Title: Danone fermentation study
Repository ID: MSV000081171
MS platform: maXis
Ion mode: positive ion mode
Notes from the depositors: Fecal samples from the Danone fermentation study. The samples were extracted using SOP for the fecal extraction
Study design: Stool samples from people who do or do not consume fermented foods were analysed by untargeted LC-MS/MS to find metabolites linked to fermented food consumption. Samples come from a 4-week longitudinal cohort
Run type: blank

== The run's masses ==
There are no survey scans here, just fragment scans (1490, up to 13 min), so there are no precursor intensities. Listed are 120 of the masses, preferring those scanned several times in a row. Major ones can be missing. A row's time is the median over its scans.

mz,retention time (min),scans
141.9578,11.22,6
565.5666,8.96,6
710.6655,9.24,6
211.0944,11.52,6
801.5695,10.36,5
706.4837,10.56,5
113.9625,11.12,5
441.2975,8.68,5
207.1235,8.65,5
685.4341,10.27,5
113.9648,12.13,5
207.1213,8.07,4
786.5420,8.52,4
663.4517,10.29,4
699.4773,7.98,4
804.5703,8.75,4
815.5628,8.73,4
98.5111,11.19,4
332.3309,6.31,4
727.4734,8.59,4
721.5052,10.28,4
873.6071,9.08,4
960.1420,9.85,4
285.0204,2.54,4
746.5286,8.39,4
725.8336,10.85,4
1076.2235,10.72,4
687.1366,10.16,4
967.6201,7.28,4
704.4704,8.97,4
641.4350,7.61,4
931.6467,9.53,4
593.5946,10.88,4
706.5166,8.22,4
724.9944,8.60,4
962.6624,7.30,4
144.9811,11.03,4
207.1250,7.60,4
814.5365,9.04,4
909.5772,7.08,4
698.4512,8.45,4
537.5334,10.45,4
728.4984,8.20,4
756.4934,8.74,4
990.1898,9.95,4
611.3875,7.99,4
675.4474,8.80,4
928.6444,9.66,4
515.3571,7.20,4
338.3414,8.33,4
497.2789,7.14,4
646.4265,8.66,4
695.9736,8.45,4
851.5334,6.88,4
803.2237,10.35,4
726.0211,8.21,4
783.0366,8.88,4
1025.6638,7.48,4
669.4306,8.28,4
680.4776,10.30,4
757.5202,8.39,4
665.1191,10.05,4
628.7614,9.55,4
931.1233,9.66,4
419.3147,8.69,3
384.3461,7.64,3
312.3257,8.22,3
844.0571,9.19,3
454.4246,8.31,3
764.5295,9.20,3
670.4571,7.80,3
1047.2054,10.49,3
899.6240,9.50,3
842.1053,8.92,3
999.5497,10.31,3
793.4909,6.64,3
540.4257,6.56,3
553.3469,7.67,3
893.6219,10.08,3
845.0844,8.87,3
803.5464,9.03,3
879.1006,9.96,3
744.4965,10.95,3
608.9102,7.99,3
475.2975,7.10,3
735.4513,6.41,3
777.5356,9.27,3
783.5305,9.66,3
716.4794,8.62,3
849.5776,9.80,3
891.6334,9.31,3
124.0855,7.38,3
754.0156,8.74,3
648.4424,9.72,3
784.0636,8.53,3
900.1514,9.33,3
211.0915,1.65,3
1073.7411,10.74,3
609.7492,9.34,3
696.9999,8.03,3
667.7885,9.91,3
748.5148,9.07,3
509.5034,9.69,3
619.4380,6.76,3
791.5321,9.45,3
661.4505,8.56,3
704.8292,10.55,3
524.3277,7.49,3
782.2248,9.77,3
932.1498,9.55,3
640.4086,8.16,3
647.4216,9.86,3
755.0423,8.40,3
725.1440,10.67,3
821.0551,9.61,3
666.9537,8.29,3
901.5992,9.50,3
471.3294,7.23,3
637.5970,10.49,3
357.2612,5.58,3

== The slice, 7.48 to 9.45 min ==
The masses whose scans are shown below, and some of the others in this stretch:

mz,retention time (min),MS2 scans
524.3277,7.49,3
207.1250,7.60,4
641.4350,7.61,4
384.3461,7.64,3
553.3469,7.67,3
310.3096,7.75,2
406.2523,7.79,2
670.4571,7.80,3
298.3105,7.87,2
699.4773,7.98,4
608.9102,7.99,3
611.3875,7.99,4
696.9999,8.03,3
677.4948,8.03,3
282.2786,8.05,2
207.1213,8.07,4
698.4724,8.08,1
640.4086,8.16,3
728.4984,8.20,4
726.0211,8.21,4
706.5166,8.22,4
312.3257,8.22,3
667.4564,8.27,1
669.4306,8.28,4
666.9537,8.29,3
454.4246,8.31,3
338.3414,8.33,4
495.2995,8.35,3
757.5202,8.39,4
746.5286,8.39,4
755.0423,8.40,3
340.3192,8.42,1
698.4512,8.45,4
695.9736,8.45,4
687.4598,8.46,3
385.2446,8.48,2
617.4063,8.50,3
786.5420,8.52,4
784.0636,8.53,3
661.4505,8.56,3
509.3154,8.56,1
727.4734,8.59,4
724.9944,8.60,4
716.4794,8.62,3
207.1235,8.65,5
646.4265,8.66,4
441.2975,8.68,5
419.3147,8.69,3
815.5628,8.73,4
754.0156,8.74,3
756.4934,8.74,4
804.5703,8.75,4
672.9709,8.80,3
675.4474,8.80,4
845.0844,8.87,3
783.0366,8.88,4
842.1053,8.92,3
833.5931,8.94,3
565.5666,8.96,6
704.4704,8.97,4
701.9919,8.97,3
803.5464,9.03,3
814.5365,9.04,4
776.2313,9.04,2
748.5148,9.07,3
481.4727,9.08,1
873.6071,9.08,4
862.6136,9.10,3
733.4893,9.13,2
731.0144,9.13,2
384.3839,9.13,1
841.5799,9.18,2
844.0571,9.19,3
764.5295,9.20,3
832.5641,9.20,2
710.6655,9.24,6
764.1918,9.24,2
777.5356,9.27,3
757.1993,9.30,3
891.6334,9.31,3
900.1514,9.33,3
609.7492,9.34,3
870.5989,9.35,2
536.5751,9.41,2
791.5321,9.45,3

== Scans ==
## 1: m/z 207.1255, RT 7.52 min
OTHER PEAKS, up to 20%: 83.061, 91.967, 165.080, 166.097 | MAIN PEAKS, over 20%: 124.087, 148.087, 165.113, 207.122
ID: Low-mass fragments fit 166.097 C8H12N3O+, 83.061 C4H7N2+.

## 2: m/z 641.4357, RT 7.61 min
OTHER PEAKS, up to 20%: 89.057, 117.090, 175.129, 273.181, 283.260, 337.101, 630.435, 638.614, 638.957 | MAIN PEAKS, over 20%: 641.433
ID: No confident match or formula.

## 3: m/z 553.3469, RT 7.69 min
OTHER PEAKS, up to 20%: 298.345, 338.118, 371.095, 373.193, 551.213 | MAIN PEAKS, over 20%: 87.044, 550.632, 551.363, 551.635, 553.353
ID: Low-mass fragments fit 87.044 C4H7O2+.

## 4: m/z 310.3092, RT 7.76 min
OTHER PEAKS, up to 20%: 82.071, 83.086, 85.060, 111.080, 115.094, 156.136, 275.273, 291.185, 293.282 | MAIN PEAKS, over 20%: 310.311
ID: Tentatively the lipid FA 20:1 amide (C20H39NO, [M+H]+).

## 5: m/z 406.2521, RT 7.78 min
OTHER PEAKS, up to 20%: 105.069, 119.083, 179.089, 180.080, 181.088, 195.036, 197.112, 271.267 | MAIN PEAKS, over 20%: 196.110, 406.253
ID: Best ion formula, uncertain: C30H32N+.

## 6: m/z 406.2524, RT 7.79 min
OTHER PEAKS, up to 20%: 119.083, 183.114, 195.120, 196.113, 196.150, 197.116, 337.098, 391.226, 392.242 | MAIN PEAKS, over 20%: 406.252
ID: [M+H]+ of C30H31N; best candidate, uncertain: diAMS, CC(C)(c1ccccc1)c1ccc(Nc2ccc(C(C)(C)c3ccccc3)cc2)cc1.

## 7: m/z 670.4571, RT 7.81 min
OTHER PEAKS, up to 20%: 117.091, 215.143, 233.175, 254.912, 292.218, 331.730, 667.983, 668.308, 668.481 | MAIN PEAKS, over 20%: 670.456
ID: Low-mass fragments fit 117.091 C6H13O2+.

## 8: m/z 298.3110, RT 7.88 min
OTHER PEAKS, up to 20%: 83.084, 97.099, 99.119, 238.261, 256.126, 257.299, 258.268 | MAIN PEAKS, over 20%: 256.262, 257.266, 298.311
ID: Likely formula C19H39NO ([M+H]+, ion C19H40NO+). Likely class: Fatty Acyls. This scan alone may not settle the call.
Assigned peaks: 256.262 C16H34NO+ (loss of C3H6); 298.311 C19H40NO+ (precursor)

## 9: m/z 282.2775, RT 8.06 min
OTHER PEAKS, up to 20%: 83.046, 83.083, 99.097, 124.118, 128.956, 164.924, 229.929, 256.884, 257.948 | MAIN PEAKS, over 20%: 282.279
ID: Ion formula C18H36NO+; adduct and structure open. This scan alone may not settle the call.

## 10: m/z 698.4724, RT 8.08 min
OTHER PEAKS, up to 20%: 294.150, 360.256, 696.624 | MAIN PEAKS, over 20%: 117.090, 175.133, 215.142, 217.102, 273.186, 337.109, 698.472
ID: No annotation.

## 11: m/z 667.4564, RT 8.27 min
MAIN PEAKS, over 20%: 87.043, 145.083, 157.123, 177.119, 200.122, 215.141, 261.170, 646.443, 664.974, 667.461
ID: Low-mass fragments fit 157.123 C9H17O2+, 87.043 C4H7O2+.

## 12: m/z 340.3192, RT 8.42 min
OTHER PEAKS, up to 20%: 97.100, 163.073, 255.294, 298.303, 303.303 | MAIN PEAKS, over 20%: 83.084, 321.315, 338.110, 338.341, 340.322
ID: Low-mass fragments fit 97.100 C7H13+.

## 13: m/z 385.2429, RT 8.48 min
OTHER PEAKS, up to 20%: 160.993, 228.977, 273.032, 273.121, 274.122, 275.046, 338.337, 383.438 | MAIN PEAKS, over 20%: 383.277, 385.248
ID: Unknown.

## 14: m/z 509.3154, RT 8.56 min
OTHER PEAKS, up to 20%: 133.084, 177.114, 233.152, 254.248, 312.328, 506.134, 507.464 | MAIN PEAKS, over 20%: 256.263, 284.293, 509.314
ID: Best ion formula, uncertain: C30H47NaO3P+. Another ion of the same compound would help confirm this.

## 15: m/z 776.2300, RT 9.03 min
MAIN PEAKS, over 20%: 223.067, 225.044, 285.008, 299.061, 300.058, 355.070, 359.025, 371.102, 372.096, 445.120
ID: Likely siloxane background ion. This scan alone may not settle the call.

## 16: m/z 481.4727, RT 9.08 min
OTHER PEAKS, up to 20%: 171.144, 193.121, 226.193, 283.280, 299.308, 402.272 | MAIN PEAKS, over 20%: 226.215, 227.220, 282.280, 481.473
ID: Ion formula C30H61N2O2+; adduct and structure open. This scan alone may not settle the call.

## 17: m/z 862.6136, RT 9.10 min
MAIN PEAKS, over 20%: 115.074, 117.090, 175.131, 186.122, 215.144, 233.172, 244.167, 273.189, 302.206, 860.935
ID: No annotation.

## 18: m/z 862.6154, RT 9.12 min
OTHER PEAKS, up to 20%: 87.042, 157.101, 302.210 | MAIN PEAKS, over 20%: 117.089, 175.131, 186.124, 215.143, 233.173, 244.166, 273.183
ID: Low-mass fragments fit 157.101 C12H13+.

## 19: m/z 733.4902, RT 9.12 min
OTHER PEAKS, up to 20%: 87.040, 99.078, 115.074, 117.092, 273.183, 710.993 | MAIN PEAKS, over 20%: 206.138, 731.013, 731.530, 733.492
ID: Low-mass fragments fit 117.092 C6H13O2+.

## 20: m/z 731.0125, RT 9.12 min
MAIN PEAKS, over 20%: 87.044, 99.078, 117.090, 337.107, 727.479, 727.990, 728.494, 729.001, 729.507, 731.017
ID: Low-mass fragments fit 87.044 C4H7O2+.

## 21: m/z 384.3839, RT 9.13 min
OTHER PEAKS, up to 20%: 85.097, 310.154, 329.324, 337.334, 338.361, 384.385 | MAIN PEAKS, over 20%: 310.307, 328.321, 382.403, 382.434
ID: Ion formula C24H50NO2+; adduct and structure open.

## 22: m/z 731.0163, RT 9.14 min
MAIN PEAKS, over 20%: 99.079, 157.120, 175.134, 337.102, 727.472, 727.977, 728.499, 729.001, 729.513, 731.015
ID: No confident match or formula.

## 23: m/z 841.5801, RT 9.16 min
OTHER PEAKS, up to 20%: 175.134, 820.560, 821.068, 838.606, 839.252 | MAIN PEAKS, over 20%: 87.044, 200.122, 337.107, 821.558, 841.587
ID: Low-mass fragments fit 87.044 C4H7O2+.

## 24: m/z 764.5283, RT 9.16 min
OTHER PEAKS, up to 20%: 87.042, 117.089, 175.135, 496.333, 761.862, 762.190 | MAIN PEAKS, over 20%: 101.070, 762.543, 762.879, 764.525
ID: Low-mass fragments fit 101.070 C4H9N2O+.

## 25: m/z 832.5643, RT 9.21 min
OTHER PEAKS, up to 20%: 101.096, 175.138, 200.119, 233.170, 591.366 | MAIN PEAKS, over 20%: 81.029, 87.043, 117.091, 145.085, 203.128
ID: Low-mass fragments fit 117.091 C6H13O2+.

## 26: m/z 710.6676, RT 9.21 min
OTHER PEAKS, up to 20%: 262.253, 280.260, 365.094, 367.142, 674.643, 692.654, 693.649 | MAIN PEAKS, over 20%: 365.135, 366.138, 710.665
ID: Ion formula C44H88NO5+; adduct and structure open. This scan alone may not settle the call.

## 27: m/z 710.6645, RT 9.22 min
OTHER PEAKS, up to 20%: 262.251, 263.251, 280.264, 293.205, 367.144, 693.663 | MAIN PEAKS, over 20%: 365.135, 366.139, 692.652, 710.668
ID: Best ion formula, uncertain: C44H88NO5+. This scan alone may not settle the call.

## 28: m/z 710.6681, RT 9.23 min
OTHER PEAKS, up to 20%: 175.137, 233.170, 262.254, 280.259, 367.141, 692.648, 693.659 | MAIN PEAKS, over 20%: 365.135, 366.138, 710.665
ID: Best ion formula, uncertain: C44H88NO5+. This scan alone may not settle the call.

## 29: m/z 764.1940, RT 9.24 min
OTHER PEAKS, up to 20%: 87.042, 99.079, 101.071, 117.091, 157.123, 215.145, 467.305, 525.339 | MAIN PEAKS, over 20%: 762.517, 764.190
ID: Low-mass fragments fit 157.123 C9H17O2+, 101.071 C4H9N2O+.

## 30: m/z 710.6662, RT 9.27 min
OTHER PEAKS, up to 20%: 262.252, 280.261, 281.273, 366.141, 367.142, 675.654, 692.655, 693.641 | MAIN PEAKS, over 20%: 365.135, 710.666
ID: Best ion formula, uncertain: C44H88NO5+.

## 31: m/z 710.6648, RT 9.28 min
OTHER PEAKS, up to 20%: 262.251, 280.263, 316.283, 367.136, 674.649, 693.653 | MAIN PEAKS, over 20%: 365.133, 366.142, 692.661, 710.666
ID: Best ion formula, uncertain: C44H88NO5+. This scan alone may not settle the call.

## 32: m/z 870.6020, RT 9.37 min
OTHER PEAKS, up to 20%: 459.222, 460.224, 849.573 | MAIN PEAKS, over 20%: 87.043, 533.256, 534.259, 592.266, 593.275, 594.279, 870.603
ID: Low-mass fragments fit 87.043 C4H7O2+.

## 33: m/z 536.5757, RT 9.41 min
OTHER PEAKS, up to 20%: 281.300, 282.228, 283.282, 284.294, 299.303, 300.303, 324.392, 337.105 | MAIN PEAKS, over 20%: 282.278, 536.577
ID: Best ion formula, uncertain: C36H74NO+. This scan alone may not settle the call.
Assigned peaks: 282.278 C18H36NO+; 284.294 C18H38NO+; 536.577 C36H74NO+ (precursor)
Ranked candidates for C36H73NO [M+H]+: N-octadecyloctadecanamide, CCCCCCCCCCCCCCCCCCNC(=O)CCCCCCCCCCCCCCCCC, p=0.15; N-octadecyloctadecan-1-imine oxide, CCCCCCCCCCCCCCCCCC=[N+]([O-])CCCCCCCCCCCCCCCCCC, p=0.04; other, p=0.81

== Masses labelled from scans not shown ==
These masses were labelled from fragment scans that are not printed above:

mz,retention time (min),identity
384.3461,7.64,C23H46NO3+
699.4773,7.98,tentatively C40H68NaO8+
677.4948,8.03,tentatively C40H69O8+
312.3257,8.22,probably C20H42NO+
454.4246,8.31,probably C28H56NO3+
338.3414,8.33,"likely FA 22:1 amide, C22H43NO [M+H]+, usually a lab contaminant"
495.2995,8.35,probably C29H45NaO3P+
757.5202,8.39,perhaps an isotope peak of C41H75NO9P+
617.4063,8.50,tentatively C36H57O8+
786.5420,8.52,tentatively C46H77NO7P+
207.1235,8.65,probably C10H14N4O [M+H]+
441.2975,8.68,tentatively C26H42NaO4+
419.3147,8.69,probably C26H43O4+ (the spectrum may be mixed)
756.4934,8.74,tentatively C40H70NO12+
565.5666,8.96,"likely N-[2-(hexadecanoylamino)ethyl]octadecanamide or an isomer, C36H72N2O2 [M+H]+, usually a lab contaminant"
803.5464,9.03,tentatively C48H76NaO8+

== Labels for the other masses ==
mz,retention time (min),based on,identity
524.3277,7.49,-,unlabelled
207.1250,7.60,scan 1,unlabelled
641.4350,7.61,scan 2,unlabelled
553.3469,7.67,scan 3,unlabelled
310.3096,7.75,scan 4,"tentatively FA 20:1 amide, C20H39NO [M+H]+"
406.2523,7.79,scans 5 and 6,"tentatively diAMS, C30H31N [M+H]+, usually a lab contaminant"
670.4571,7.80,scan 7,unlabelled
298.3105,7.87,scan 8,probably C19H39NO [M+H]+
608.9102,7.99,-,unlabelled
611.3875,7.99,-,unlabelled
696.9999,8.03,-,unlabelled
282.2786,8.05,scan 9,probably C18H36NO+
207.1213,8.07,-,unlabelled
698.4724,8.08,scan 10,unlabelled
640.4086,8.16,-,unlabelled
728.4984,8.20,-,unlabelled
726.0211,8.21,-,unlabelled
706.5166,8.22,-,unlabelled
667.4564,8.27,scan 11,unlabelled
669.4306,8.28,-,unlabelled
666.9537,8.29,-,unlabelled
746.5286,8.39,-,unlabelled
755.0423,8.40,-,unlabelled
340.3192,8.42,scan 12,unlabelled
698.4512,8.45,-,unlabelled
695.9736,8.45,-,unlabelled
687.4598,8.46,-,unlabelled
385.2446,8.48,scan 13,unlabelled
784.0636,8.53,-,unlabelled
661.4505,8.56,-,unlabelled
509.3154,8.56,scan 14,tentatively C30H47NaO3P+
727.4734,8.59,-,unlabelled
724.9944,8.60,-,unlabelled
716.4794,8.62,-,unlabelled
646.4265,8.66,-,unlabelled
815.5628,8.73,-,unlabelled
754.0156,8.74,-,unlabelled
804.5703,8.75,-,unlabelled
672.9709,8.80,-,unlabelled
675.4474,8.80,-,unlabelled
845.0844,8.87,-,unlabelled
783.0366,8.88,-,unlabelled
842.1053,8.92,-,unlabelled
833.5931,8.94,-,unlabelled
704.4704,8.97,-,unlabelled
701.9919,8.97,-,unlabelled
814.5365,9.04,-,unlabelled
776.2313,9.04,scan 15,probably a siloxane background ion
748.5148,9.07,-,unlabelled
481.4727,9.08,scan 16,probably C30H61N2O2+
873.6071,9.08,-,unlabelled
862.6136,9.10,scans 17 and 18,unlabelled
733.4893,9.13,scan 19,unlabelled
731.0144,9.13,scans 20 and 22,unlabelled
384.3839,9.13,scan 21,probably C24H50NO2+
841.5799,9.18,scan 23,unlabelled
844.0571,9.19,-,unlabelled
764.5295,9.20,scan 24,unlabelled
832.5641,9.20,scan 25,unlabelled
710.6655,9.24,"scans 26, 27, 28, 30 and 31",probably C44H88NO5+
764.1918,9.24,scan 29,unlabelled
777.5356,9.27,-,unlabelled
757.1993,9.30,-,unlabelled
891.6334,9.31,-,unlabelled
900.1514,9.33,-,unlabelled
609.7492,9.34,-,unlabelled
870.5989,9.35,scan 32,unlabelled
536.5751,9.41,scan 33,tentatively C36H74NO+
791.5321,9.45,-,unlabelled